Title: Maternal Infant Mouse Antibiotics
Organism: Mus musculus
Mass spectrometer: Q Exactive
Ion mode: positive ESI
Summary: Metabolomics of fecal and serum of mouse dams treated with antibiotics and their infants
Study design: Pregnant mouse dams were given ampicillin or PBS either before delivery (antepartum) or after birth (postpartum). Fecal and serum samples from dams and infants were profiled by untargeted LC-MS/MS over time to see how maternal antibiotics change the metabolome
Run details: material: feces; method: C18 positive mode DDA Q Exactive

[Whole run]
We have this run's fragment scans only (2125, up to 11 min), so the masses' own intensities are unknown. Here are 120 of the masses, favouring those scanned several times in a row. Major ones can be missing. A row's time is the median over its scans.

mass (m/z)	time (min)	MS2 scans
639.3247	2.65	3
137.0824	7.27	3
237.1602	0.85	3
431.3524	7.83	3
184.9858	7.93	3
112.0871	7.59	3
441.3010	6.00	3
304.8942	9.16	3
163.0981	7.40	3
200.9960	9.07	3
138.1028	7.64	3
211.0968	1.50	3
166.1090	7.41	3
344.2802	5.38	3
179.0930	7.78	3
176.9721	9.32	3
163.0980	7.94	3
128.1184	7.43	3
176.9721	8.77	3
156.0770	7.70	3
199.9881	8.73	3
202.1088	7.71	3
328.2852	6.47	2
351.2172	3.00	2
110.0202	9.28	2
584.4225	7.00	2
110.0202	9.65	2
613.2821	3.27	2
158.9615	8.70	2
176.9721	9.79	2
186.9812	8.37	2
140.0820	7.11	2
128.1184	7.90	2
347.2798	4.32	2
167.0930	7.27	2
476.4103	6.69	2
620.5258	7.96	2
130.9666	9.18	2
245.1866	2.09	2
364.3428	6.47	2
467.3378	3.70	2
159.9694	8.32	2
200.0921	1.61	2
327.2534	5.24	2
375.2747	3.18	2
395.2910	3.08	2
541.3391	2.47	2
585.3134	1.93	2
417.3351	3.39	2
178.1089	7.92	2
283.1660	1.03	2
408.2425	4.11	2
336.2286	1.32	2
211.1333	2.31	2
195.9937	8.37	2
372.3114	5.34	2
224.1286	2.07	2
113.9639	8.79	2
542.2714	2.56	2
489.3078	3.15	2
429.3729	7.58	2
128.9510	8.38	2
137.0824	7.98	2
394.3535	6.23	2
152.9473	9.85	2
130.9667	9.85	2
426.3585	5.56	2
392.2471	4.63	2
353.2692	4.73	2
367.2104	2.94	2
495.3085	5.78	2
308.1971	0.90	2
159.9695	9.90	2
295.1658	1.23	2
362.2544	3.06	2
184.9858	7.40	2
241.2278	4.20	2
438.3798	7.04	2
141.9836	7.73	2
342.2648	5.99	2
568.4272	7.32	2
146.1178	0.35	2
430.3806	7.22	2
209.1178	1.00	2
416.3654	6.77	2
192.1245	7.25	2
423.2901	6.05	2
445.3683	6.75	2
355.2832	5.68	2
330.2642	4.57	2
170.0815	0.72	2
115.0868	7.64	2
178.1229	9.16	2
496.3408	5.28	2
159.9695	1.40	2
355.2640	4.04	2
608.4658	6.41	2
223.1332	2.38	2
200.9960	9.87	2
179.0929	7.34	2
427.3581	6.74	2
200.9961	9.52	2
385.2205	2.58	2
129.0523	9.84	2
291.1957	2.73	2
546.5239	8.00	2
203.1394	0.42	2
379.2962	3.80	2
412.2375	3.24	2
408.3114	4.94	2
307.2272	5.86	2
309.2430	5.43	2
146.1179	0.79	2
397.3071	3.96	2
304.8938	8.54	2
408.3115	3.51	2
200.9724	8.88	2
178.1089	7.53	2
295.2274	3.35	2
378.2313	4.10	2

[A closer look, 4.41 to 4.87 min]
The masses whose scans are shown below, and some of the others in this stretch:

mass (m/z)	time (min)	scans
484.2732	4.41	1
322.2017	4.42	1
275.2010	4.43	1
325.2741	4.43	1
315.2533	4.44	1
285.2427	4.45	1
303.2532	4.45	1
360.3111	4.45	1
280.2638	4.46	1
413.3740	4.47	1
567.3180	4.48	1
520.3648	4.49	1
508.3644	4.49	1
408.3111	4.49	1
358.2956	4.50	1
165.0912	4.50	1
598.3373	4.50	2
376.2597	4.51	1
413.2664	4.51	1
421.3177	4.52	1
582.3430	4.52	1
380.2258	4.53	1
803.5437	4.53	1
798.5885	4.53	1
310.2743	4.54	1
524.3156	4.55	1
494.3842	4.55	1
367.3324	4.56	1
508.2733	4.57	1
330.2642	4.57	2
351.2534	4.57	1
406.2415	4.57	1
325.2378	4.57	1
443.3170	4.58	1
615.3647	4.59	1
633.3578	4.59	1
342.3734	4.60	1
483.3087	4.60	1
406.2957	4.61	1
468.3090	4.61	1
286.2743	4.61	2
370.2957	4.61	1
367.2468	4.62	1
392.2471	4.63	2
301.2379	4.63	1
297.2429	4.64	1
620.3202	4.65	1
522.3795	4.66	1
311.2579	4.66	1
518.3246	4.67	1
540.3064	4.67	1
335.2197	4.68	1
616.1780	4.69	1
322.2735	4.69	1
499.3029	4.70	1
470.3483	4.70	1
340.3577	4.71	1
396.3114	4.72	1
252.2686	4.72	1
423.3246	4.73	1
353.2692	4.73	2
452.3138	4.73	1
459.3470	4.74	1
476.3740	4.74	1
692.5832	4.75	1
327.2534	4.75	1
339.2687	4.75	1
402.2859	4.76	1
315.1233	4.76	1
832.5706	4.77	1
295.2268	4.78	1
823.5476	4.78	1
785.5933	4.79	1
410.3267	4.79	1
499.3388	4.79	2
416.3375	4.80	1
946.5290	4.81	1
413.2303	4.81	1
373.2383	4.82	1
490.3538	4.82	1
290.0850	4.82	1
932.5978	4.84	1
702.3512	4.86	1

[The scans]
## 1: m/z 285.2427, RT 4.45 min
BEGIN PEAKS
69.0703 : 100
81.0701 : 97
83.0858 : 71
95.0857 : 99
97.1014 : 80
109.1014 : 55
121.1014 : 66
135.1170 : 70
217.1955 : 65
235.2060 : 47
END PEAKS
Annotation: Ion formula C17H33O3+; adduct and structure open. Likely class: Fatty Acyls.
Fragment ions: 235.2060 = C16H27O+; 217.1955 = C16H25+; 135.1170 = C10H15+; 109.1014 = C8H13+; 97.1014 = C7H13+; 95.0857 = C7H11+; 83.0858 = C6H11+; 81.0701 = C6H9+; 69.0703 = C5H9+

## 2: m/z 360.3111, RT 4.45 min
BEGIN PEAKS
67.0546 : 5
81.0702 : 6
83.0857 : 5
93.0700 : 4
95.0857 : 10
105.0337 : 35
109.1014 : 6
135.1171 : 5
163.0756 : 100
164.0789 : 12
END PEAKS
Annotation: Ranked ion formulas (unconfirmed): C20H42NO4+ 0.86. If right, neutral C20H38O4, [M+NH4]+. Assuming C20H42NO4+: assigned ions: 135.1171 C10H15+, 109.1014 C8H13+, 105.0337 C7H5O+, 95.0857 C7H11+, 93.0700 C7H9+, 83.0857 C6H11+, 81.0702 C6H9+, 67.0546 C5H7+.

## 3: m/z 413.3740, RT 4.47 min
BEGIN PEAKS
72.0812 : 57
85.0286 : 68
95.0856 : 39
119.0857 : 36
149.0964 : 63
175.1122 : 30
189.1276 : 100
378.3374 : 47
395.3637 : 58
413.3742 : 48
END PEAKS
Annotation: Best ion formula, uncertain: C24H49N2O3+. A better scan would help confirm this.
Fragment ions: 413.3742 = C24H49N2O3+ (precursor); 395.3637 = C24H47N2O2+ (H2O lost); 378.3374 = C24H44NO2+ (H2O + NH3 lost); 189.1276 = C13H17O+; 175.1122 = C12H15O+; 149.0964 = C10H13O+; 119.0857 = C9H11+; 95.0856 = C7H11+; 85.0286 = C4H5O2+; 72.0812 = C4H10N+

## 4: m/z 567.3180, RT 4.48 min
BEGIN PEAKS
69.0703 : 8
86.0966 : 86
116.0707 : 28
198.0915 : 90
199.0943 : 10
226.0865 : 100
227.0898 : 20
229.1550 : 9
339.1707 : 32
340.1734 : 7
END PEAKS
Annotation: Ranked ion formulas (unconfirmed): C31H43N4O6+ 0.09. Low-mass fragments fit 116.0707 C5H10NO2+, 86.0966 C5H12N+, 69.0703 C5H9+. Commonly read as 86.0966 (leucine or isoleucine immonium), though other structures fit.

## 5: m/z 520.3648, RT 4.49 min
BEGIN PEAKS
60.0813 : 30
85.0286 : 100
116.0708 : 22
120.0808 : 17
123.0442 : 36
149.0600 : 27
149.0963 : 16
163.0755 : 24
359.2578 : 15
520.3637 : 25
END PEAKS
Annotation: Ion C30H50NO6+, likely [M+H]+ of C30H49NO6; structure open.
Structure candidates for C30H49NO6 [M+H]+, most likely first: C[N+](C)(C)CC(CC(=O)[O-])OC(=O)CCCCCC=CCCCCCCCCCc1cc(O)cc(O)c1 (in silico) (18%); other (82%)
Fragment ions: 520.3637 = C30H50NO6+ (precursor); 359.2578 = C23H35O3+; 163.0755 = C10H11O2+; 149.0963 = C10H13O+; 149.0600 = C9H9O2+; 123.0442 = C7H7O2+; 120.0808 = C8H10N+; 116.0708 = C5H10NO2+; 85.0286 = C4H5O2+; 60.0813 = C3H10N+

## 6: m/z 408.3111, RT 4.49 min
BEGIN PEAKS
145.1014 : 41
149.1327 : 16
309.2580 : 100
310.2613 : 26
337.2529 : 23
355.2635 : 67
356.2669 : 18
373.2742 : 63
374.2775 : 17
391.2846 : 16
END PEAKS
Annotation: Formula C24H38O4, ion [M+NH4]+. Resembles 12-Ketolithocholic acid (C1CC2C3CCC4CC(O)CCC4(C)C3CC(=O)C2(C)C1C(C)CCC(=O)O) but not peak for peak; possibly an isomer.
Fragment ions: 391.2846 = C24H39O4+ (NH3 lost); 373.2742 = C24H37O3+ (H2O + NH3 lost); 355.2635 = C24H35O2+ (2 H2O + NH3 lost); 337.2529 = C24H33O+; 309.2580 = C23H33+; 149.1327 = C11H17+; 145.1014 = C11H13+

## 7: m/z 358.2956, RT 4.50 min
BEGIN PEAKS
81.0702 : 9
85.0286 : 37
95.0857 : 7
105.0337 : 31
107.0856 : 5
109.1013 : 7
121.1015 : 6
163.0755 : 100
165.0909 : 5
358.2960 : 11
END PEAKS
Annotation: Best ion formula, uncertain: C20H40NO4+. A better scan would help confirm this.
Fragment ions: 358.2960 = C20H40NO4+ (precursor); 165.0909 = C10H13O2+; 163.0755 = C10H11O2+; 109.1013 = C8H13+; 107.0856 = C8H11+; 105.0337 = C7H5O+; 95.0857 = C7H11+; 85.0286 = C4H5O2+; 81.0702 = C6H9+

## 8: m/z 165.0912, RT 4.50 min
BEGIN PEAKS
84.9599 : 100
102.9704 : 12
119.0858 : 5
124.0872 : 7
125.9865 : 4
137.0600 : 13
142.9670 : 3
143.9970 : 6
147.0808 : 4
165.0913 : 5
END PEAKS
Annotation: Ion C10H13O2+, likely [M+H]+ of C10H12O2; structure open. Much of the strong signal is not assigned to this ion.

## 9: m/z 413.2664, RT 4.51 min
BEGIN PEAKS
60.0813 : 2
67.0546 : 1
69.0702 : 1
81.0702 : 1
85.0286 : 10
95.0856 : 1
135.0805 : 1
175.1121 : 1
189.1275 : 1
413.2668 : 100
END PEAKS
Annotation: Comes out with scan 6, and the two masses fit one molecule, C24H38O4, as [M+NH4]+ there and [M+Na]+ here. That would make the ion C24H38NaO4+.
Structure candidates for C24H38O4 [M+Na]+, most likely first: 3a,7k-chenodeoxy-cholic-acid, CC(CCC(=O)O)C1CCC2C3C(=O)CC4CC(O)CCC4(C)C3CCC12C (8%); 12alpha-hydroxy-3-oxo-5beta-cholan-24-oate, CC(CCC(=O)O)C1CCC2C3CCC4CC(=O)CCC4(C)C3CC(O)C12C (4%); other (88%)
Fragment ions: 413.2668 = C24H38NaO4+ (precursor); 189.1275 = C13H17O+; 175.1121 = C12H15O+; 135.0805 = C9H11O+; 95.0856 = C7H11+; 85.0286 = C4H5O2+; 81.0702 = C6H9+; 69.0702 = C5H9+; 67.0546 = C5H7+

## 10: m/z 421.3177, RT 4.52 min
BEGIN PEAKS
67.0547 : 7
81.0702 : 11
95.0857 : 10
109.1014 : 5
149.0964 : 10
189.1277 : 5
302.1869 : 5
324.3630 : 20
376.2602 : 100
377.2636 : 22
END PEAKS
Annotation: Best ion formula, uncertain: C23H41N4O3+. A better scan would help confirm this.
Fragment ions: 376.2602 = C21H34N3O3+ (C2H7N lost); 189.1277 = C13H17O+; 149.0964 = C10H13O+; 109.1014 = C8H13+; 95.0857 = C7H11+; 81.0702 = C6H9+; 67.0547 = C5H7+

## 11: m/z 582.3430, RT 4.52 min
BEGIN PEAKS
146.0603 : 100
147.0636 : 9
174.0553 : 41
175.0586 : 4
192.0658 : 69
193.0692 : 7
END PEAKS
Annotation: Best ion formula, uncertain: C34H48NO7+.
Fragment ions: 192.0658 = C10H10NO3+; 174.0553 = C10H8NO2+; 146.0603 = C9H8NO+

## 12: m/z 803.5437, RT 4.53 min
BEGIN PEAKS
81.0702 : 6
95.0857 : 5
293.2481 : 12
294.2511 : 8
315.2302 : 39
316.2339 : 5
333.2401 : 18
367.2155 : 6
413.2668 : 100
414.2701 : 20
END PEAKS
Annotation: Appears at about the same time as scan 6, and the two masses fit one molecule, C24H38O4, as [M+NH4]+ there and [2M+Na]+ here. That would make the ion C48H76NaO8+.
Fragment ions: 413.2668 = C24H38NaO4+; 333.2401 = C19H34NaO3+; 315.2302 = C19H32NaO2+; 293.2481 = C19H33O2+; 95.0857 = C7H11+; 81.0702 = C6H9+

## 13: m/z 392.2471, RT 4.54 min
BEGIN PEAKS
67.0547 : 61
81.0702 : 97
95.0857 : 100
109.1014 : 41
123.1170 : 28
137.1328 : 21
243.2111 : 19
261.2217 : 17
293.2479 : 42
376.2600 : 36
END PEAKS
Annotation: Ion C19H38NO5S+, likely [M+NH4]+ of C19H34O5S; structure open.
Fragment ions: 293.2479 = C19H33O2+; 261.2217 = C18H29O+; 243.2111 = C18H27+; 137.1328 = C10H17+; 123.1170 = C9H15+; 109.1014 = C8H13+; 95.0857 = C7H11+; 81.0702 = C6H9+; 67.0547 = C5H7+

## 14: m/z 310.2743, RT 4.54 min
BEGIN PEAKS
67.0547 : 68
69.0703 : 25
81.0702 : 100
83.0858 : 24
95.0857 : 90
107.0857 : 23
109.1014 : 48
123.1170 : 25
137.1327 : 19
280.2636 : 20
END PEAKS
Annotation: A weak lead: FA 18:3 methyl ester, C19H32O2, [M+NH4]+.
Fragment ions: 280.2636 = C18H34NO+ (CH2O lost); 137.1327 = C10H17+; 123.1170 = C9H15+; 109.1014 = C8H13+; 107.0857 = C8H11+; 95.0857 = C7H11+; 83.0858 = C6H11+; 81.0702 = C6H9+; 69.0703 = C5H9+; 67.0547 = C5H7+

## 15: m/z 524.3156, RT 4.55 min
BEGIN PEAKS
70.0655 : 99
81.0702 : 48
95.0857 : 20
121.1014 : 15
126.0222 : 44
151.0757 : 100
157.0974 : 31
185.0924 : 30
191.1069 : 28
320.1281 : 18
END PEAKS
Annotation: Ranked ion formulas (unconfirmed): C27H46N3O5S+ 0.49. Low-mass fragments fit 157.0974 C7H13N2O2+, 151.0757 C9H11O2+, 95.0857 C7H11+, 81.0702 C6H9+, 70.0655 C4H8N+. Commonly read as 70.0655 (proline immonium), though other structures fit.

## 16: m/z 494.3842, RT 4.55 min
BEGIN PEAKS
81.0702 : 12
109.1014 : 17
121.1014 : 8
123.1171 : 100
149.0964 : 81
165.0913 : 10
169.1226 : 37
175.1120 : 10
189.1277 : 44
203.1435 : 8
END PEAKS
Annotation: Ion C29H52NO5+, likely [M+NH4]+ of C29H48O5; structure open.
Fragment ions: 203.1435 = C14H19O+; 189.1277 = C13H17O+; 175.1120 = C12H15O+; 169.1226 = C10H17O2+; 165.0913 = C10H13O2+; 149.0964 = C10H13O+; 123.1171 = C9H15+; 109.1014 = C8H13+; 81.0702 = C6H9+

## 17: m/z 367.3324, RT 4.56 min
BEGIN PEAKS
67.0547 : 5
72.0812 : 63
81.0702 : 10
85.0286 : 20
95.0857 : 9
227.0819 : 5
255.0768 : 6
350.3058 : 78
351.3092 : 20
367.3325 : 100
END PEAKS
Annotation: A weak lead: FA 18:2;O amide of putrescine, C22H42N2O2, [M+H]+.
Fragment ions: 367.3325 = C22H43N2O2+ (precursor); 350.3058 = C22H40NO2+ (NH3 lost); 95.0857 = C7H11+; 85.0286 = C4H5O2+; 81.0702 = C6H9+; 72.0812 = C4H10N+; 67.0547 = C5H7+

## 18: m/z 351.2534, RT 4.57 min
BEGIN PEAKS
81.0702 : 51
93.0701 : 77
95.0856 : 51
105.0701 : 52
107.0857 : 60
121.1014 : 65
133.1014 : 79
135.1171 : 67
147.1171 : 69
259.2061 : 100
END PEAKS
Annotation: Ion C21H35O4+, likely [M+H]+ of C21H34O4; structure open.
Fragment ions: 259.2061 = C18H27O+ (C3H8O3 lost); 147.1171 = C11H15+; 135.1171 = C10H15+; 133.1014 = C10H13+; 107.0857 = C8H11+; 105.0701 = C8H9+; 95.0856 = C7H11+; 93.0701 = C7H9+; 81.0702 = C6H9+

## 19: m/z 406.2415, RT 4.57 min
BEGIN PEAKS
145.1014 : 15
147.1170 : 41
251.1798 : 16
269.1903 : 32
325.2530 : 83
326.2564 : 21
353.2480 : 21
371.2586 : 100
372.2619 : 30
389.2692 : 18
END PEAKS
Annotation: Low-mass fragments fit 147.1170 C11H15+, 145.1014 C11H13+.

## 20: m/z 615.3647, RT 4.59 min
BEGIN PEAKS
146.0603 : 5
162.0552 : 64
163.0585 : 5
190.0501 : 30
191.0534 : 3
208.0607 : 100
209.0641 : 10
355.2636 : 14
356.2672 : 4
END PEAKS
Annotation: Best ion formula, uncertain: C34H51N2O8+.
Fragment ions: 355.2636 = C24H35O2+; 208.0607 = C10H10NO4+; 190.0501 = C10H8NO3+; 162.0552 = C9H8NO2+; 146.0603 = C9H8NO+

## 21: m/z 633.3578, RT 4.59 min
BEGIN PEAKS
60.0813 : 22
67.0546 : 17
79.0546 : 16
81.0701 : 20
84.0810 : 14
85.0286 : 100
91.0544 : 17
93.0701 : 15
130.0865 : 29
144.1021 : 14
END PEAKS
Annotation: Ranked ion formulas (unconfirmed): C34H53N2O7S+ 0.37. Low-mass fragments fit 144.1021 C7H14NO2+, 130.0865 C6H12NO2+, 93.0701 C7H9+, 91.0544 C7H7+, 85.0286 C4H5O2+, 84.0810 C5H10N+, 81.0701 C6H9+, 79.0546 C6H7+, 67.0546 C5H7+, 60.0813 C3H10N+. Commonly read as 91.0544 (benzyl or tropylium), 85.0286 (the acylcarnitine marker), though other structures fit.

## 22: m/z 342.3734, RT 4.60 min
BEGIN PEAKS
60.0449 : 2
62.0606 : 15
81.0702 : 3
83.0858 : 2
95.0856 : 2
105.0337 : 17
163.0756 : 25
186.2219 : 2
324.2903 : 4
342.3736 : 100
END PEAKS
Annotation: Best ion formula, uncertain: C22H48NO+. A better scan would help confirm this.

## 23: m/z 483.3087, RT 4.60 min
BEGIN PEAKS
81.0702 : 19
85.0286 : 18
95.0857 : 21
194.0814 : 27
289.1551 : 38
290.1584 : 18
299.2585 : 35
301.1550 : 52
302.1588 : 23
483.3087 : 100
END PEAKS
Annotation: Ion C28H44NaO5+, likely [M+Na]+ of C28H44O5; structure open. This ion alone may not settle the call.
Fragment ions: 483.3087 = C28H44NaO5+ (precursor); 299.2585 = C18H35O3+; 95.0857 = C7H11+; 85.0286 = C4H5O2+; 81.0702 = C6H9+

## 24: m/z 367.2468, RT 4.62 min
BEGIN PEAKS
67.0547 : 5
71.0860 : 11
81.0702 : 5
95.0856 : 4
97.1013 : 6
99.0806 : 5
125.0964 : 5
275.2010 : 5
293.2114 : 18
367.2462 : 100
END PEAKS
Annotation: Low-mass fragments fit 125.0964 C8H13O+, 99.0806 C6H11O+, 97.1013 C7H13+, 95.0856 C7H11+, 81.0702 C6H9+, 71.0860 C5H11+, 67.0547 C5H7+.

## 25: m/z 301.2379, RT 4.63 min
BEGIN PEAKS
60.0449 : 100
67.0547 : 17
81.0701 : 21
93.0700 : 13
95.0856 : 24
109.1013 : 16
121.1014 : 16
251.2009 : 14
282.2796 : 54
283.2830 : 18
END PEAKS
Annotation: Ion C17H33O4+, likely [M+H]+ of C17H32O4; structure open. Much of the strong signal is not assigned to this ion.

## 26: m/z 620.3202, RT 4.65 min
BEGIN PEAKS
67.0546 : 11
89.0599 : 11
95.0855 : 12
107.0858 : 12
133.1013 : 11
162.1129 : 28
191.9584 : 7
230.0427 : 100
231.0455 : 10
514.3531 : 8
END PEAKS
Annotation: Ranked ion formulas (unconfirmed): C31H51KNO9+ 0.09. Low-mass fragments fit 162.1129 C7H16NO3+, 133.1013 C10H13+, 107.0858 C8H11+, 95.0855 C7H11+, 89.0599 C4H9O2+, 67.0546 C5H7+.

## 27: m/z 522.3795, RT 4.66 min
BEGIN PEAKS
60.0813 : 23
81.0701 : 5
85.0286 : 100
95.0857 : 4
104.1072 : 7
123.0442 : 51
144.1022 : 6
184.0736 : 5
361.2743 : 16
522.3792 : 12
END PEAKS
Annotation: Ion C30H52NO6+, likely [M+H]+ of C30H51NO6; structure open.
Structure candidates for C30H51NO6 [M+H]+, most likely first: C[N+](C)(C)CC(CC(=O)[O-])OC(=O)CCCCCCCCCCCCCCCCc1cc(O)cc(O)c1 (in silico) (13%); CC(CCCCCCCCCCCCCCc1cc(O)cc(O)c1)C(=O)OC(CC(=O)[O-])C[N+](C)(C)C (in silico) (4%); other (83%)
Fragment ions: 522.3792 = C30H52NO6+ (precursor); 361.2743 = C23H37O3+; 144.1022 = C7H14NO2+; 123.0442 = C7H7O2+; 104.1072 = C5H14NO+; 95.0857 = C7H11+; 85.0286 = C4H5O2+; 81.0701 = C6H9+; 60.0813 = C3H10N+

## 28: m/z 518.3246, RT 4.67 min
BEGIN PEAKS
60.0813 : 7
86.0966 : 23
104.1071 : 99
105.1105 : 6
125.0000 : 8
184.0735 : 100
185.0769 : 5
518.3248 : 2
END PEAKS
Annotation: [M+H]+ of LPC 18:3, C26H48NO7P (rule-based lipid annotation).
Fragment ions: 518.3248 = C26H49NO7P+ (precursor); 184.0735 = C5H15NO4P+; 125.0000 = C2H6O4P+; 104.1071 = C5H14NO+; 86.0966 = C5H12N+; 60.0813 = C3H10N+

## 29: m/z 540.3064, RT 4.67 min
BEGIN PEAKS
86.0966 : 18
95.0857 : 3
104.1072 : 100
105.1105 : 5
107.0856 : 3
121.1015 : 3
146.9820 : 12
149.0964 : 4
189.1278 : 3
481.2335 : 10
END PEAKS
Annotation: Appears at about the same time as scan 28, and the two masses fit one molecule, C26H48NO7P, as [M+H]+ there and [M+Na]+ here. A weak lead: LPC 18:3, C26H48NO7P, [M+Na]+.
Fragment ions: 481.2335 = C23H39NaO7P+ (C3H9N lost); 146.9820 = C2H5NaO4P+; 104.1072 = C5H14NO+; 86.0966 = C5H12N+

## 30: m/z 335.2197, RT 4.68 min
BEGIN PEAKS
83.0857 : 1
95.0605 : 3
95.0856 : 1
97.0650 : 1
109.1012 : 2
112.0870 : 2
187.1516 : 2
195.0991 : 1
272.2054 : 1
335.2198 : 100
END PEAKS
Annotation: Best ion formula, uncertain: C18H32NaO4+. A better scan would help confirm this.
Fragment ions: 335.2198 = C18H32NaO4+ (precursor); 195.0991 = C9H16NaO3+; 109.1012 = C8H13+; 95.0856 = C7H11+; 83.0857 = C6H11+

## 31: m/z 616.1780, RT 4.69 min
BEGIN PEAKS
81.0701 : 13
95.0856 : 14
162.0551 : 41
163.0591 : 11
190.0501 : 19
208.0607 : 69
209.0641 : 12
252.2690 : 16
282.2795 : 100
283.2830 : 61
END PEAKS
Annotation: Low-mass fragments fit 95.0856 C7H11+, 81.0701 C6H9+.

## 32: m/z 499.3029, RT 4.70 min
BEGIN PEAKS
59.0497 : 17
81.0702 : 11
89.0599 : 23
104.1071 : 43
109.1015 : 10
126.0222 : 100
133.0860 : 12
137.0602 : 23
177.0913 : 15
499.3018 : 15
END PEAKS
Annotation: Best ion formula, uncertain: C28H44NaO6+. This spectrum alone may not be enough to confirm it.

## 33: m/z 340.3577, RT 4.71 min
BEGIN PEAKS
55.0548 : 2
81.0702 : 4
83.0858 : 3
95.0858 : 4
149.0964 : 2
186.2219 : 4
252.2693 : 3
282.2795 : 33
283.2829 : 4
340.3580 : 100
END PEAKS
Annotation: Best ion formula, uncertain: C22H46NO+.
Structure candidates for C22H46NO [M]+, most likely first: CCCCCCCCCC[N+](C)(C)CCCCCCCCC(C)=O (in silico) (12%); other (88%)
Fragment ions: 340.3580 = C22H46NO+ (precursor); 282.2795 = C18H36NO+ (C4H10 lost); 252.2693 = C17H34N+ (C5H12O lost); 186.2219 = C12H28N+; 95.0858 = C7H11+; 83.0858 = C6H11+; 81.0702 = C6H9+; 55.0548 = C4H7+

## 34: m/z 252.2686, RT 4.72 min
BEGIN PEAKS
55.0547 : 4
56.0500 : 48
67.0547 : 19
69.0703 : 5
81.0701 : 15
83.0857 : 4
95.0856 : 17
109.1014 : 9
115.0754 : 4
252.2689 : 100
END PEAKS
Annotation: Ion formula C17H34N+; adduct and structure open.
Fragment ions: 252.2689 = C17H34N+ (precursor); 109.1014 = C8H13+; 95.0856 = C7H11+; 83.0857 = C6H11+; 81.0701 = C6H9+; 69.0703 = C5H9+; 67.0547 = C5H7+; 56.0500 = C3H6N+; 55.0547 = C4H7+

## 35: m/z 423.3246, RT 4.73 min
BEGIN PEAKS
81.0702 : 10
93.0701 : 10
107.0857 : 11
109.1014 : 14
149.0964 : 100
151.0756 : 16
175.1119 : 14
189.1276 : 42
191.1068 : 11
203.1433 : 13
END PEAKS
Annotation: Ion formula C29H43O2+; adduct and structure open.
Fragment ions: 203.1433 = C14H19O+; 191.1068 = C12H15O2+; 189.1276 = C13H17O+; 175.1119 = C12H15O+; 151.0756 = C9H11O2+; 149.0964 = C10H13O+; 109.1014 = C8H13+; 107.0857 = C8H11+; 93.0701 = C7H9+; 81.0702 = C6H9+

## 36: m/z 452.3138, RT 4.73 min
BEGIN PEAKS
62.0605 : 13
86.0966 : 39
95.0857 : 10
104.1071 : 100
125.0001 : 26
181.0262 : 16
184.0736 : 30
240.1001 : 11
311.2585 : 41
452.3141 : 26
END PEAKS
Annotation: Ion C22H47NO6P+, likely [M+H]+ of C22H46NO6P; structure open. Likely class: Glycerophospholipids.
Fragment ions: 452.3141 = C22H47NO6P+ (precursor); 311.2585 = C19H35O3+; 240.1001 = C8H19NO5P+; 184.0736 = C5H15NO4P+; 181.0262 = C5H10O5P+; 125.0001 = C2H6O4P+; 104.1071 = C5H14NO+; 95.0857 = C7H11+; 86.0966 = C5H12N+; 62.0605 = C2H8NO+

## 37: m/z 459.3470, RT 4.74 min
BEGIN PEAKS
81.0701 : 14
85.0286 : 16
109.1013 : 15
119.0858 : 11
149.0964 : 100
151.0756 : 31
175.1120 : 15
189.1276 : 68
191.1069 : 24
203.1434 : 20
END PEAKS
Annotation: Best ion formula, uncertain: C29H47O4+.
Fragment ions: 203.1434 = C14H19O+; 191.1069 = C12H15O2+; 189.1276 = C13H17O+; 175.1120 = C12H15O+; 151.0756 = C9H11O2+; 149.0964 = C10H13O+; 119.0858 = C9H11+; 109.1013 = C8H13+; 85.0286 = C4H5O2+; 81.0701 = C6H9+

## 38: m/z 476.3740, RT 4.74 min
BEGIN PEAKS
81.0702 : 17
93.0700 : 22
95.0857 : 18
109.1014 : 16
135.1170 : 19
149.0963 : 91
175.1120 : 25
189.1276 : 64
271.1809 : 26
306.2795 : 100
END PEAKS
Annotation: Ion formula C29H50NO4+; adduct and structure open.
Fragment ions: 306.2795 = C20H36NO+; 189.1276 = C13H17O+; 175.1120 = C12H15O+; 149.0963 = C10H13O+; 135.1170 = C10H15+; 109.1014 = C8H13+; 95.0857 = C7H11+; 93.0700 = C7H9+; 81.0702 = C6H9+

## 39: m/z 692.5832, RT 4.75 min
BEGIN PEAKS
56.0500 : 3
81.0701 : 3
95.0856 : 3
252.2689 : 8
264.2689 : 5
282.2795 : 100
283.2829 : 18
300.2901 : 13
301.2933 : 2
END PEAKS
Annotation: Best ion formula, uncertain: C42H78NO6+. A better scan would help confirm this.
Fragment ions: 300.2901 = C18H38NO2+; 282.2795 = C18H36NO+; 264.2689 = C18H34N+; 252.2689 = C17H34N+

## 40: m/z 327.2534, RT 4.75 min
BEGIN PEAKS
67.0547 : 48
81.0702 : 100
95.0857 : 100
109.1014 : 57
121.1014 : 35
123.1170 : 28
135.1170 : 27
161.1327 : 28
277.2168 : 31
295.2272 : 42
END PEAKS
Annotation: Ion C19H35O4+, likely [M+H]+ of C19H34O4; structure open. Likely class: Fatty Acyls.
Fragment ions: 295.2272 = C18H31O3+ (CH4O lost); 277.2168 = C18H29O2+; 161.1327 = C12H17+; 135.1170 = C10H15+; 123.1170 = C9H15+; 109.1014 = C8H13+; 95.0857 = C7H11+; 81.0702 = C6H9+; 67.0547 = C5H7+

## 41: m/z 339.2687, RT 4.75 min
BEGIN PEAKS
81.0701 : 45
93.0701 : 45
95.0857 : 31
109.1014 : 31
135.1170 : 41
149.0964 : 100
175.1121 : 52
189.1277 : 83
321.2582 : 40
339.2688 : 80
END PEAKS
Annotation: Best ion formula, uncertain: C24H35O+. May be an in-source fragment.
Fragment ions: 339.2688 = C24H35O+ (precursor); 321.2582 = C24H33+ (H2O lost); 189.1277 = C13H17O+; 175.1121 = C12H15O+; 149.0964 = C10H13O+; 135.1170 = C10H15+; 109.1014 = C8H13+; 95.0857 = C7H11+; 93.0701 = C7H9+; 81.0701 = C6H9+

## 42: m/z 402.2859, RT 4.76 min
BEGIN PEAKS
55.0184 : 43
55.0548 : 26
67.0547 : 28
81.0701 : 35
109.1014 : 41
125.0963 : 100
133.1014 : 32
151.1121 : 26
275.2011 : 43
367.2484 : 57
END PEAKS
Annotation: A weak lead: MG 18:3;O2, C21H36O6, [M+NH4]+.
Fragment ions: 367.2484 = C21H35O5+ (H2O + NH3 lost); 275.2011 = C18H27O2+; 151.1121 = C10H15O+; 133.1014 = C10H13+; 125.0963 = C8H13O+; 109.1014 = C8H13+; 81.0701 = C6H9+; 67.0547 = C5H7+; 55.0548 = C4H7+; 55.0184 = C3H3O+

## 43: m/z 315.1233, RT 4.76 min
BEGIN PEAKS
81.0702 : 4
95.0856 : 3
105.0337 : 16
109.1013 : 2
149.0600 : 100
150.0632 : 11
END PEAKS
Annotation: Likely Diethylene glycol dibenzoate, O=C(OCCOCCOC(=O)c1ccccc1)c1ccccc1 (C18H18O5, [M+H]+).
Structure candidates for C18H18O5 [M+H]+, most likely first: Diethylene glycol dibenzoate, O=C(OCCOCCOC(=O)c1ccccc1)c1ccccc1 (83%); other (17%)
Fragment ions: 149.0600 = C9H9O2+; 105.0337 = C7H5O+ benzoyl

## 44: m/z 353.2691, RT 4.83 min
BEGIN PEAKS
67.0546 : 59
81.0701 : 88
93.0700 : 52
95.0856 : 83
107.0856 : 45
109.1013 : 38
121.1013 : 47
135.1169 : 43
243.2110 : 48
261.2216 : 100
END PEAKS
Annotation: A weak lead: MG 18:3, C21H36O4, [M+H]+.
Fragment ions: 261.2216 = C18H29O+ (C3H8O3 lost); 243.2110 = C18H27+; 135.1169 = C10H15+; 109.1013 = C8H13+; 107.0856 = C8H11+; 95.0856 = C7H11+; 93.0700 = C7H9+; 81.0701 = C6H9+; 67.0546 = C5H7+

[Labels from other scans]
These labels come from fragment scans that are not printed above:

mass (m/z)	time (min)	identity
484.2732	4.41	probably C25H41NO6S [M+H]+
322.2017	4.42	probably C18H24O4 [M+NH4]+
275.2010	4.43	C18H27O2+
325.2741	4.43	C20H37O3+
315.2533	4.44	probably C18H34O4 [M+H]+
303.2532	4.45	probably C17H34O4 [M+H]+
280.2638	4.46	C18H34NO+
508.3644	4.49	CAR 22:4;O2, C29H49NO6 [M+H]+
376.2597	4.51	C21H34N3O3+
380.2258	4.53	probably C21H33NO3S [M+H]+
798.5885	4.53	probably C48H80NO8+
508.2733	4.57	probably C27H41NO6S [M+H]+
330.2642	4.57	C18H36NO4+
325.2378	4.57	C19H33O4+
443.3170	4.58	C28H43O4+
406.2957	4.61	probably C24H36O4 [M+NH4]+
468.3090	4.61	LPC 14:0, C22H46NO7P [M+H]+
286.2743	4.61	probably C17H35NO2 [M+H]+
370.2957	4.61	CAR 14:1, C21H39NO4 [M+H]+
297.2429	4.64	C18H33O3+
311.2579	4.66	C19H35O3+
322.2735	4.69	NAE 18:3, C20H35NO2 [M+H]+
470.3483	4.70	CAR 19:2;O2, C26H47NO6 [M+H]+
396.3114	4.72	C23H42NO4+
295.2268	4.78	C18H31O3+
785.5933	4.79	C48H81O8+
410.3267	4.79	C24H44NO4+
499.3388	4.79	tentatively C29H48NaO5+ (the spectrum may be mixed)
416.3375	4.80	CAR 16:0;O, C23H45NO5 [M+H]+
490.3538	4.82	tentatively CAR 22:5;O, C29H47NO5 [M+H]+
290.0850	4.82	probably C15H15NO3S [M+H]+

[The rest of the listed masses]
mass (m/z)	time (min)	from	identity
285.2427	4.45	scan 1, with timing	probably [M+H-H2O]+ of the molecule that gives 303.2532 (C17H34O4)
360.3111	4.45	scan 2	unassigned
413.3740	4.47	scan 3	tentatively C24H49N2O3+
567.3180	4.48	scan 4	unassigned
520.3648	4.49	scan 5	probably C30H49NO6 [M+H]+
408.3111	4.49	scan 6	tentatively 12-Ketolithocholic acid or an isomer, C24H38O4 [M+NH4]+
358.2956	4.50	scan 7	tentatively C20H40NO4+
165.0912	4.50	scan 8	probably C10H12O2 [M+H]+ (the spectrum may be mixed)
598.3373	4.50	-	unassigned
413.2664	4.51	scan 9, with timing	probably [M+Na]+ of the molecule that gives 408.3111 (tentatively 12-Ketolithocholic acid or an isomer)
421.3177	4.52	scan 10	tentatively C23H41N4O3+
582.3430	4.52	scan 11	tentatively C34H48NO7+
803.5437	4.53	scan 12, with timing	probably [2M+Na]+ of the molecule that gives 408.3111 (tentatively 12-Ketolithocholic acid or an isomer)
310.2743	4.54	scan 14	tentatively FA 18:3 methyl ester, C19H32O2 [M+NH4]+
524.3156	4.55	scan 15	unassigned
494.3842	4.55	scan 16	probably C29H48O5 [M+NH4]+
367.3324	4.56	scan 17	tentatively FA 18:2;O amide of putrescine, C22H42N2O2 [M+H]+
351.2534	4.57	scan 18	probably C21H34O4 [M+H]+
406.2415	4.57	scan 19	unassigned
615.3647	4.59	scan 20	tentatively C34H51N2O8+
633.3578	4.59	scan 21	unassigned
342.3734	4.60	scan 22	tentatively C22H48NO+
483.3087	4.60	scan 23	probably C28H44O5 [M+Na]+
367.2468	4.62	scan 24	unassigned
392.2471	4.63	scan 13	probably C19H34O5S [M+NH4]+
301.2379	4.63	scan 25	probably C17H32O4 [M+H]+ (the spectrum may be mixed)
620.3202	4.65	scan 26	unassigned
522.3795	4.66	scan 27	probably C30H51NO6 [M+H]+
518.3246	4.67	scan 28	LPC 18:3, C26H48NO7P [M+H]+
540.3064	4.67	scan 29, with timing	probably [M+Na]+ of the molecule that gives 518.3246 (LPC 18:3)
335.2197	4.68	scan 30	tentatively C18H32NaO4+
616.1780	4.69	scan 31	unassigned
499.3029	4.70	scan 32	tentatively C28H44NaO6+
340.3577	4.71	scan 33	tentatively C22H46NO+
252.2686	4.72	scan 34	C17H34N+
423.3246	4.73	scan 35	C29H43O2+
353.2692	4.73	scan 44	tentatively MG 18:3, C21H36O4 [M+H]+
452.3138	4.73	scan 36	probably C22H46NO6P [M+H]+
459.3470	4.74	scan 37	tentatively C29H47O4+
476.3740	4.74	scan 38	C29H50NO4+
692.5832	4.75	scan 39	tentatively C42H78NO6+
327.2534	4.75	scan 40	probably C19H34O4 [M+H]+
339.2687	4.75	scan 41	tentatively C24H35O+
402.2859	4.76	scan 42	tentatively MG 18:3;O2, C21H36O6 [M+NH4]+
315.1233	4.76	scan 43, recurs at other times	likely Diethylene glycol dibenzoate, C18H18O5 [M+H]+, usually a lab contaminant (perhaps background, or a peak's tail)
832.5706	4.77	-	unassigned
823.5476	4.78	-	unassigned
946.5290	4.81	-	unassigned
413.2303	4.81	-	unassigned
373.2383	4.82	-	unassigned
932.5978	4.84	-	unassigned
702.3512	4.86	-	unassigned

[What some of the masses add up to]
- At 4.45 min, 2 masses probably come from one molecule, C17H34O4: 303.2532 [M+H]+ and 285.2427 [M+H-H2O]+.
- At 4.49 min, 3 masses probably come from one molecule, tentatively 12-Ketolithocholic acid or an isomer (C24H38O4): 408.3111 [M+NH4]+, 413.2664 [M+Na]+ and 803.5437 [2M+Na]+.
- At 4.67 min, 2 masses probably come from one molecule, LPC 18:3 (C26H48NO7P): 518.3246 [M+H]+ and 540.3064 [M+Na]+.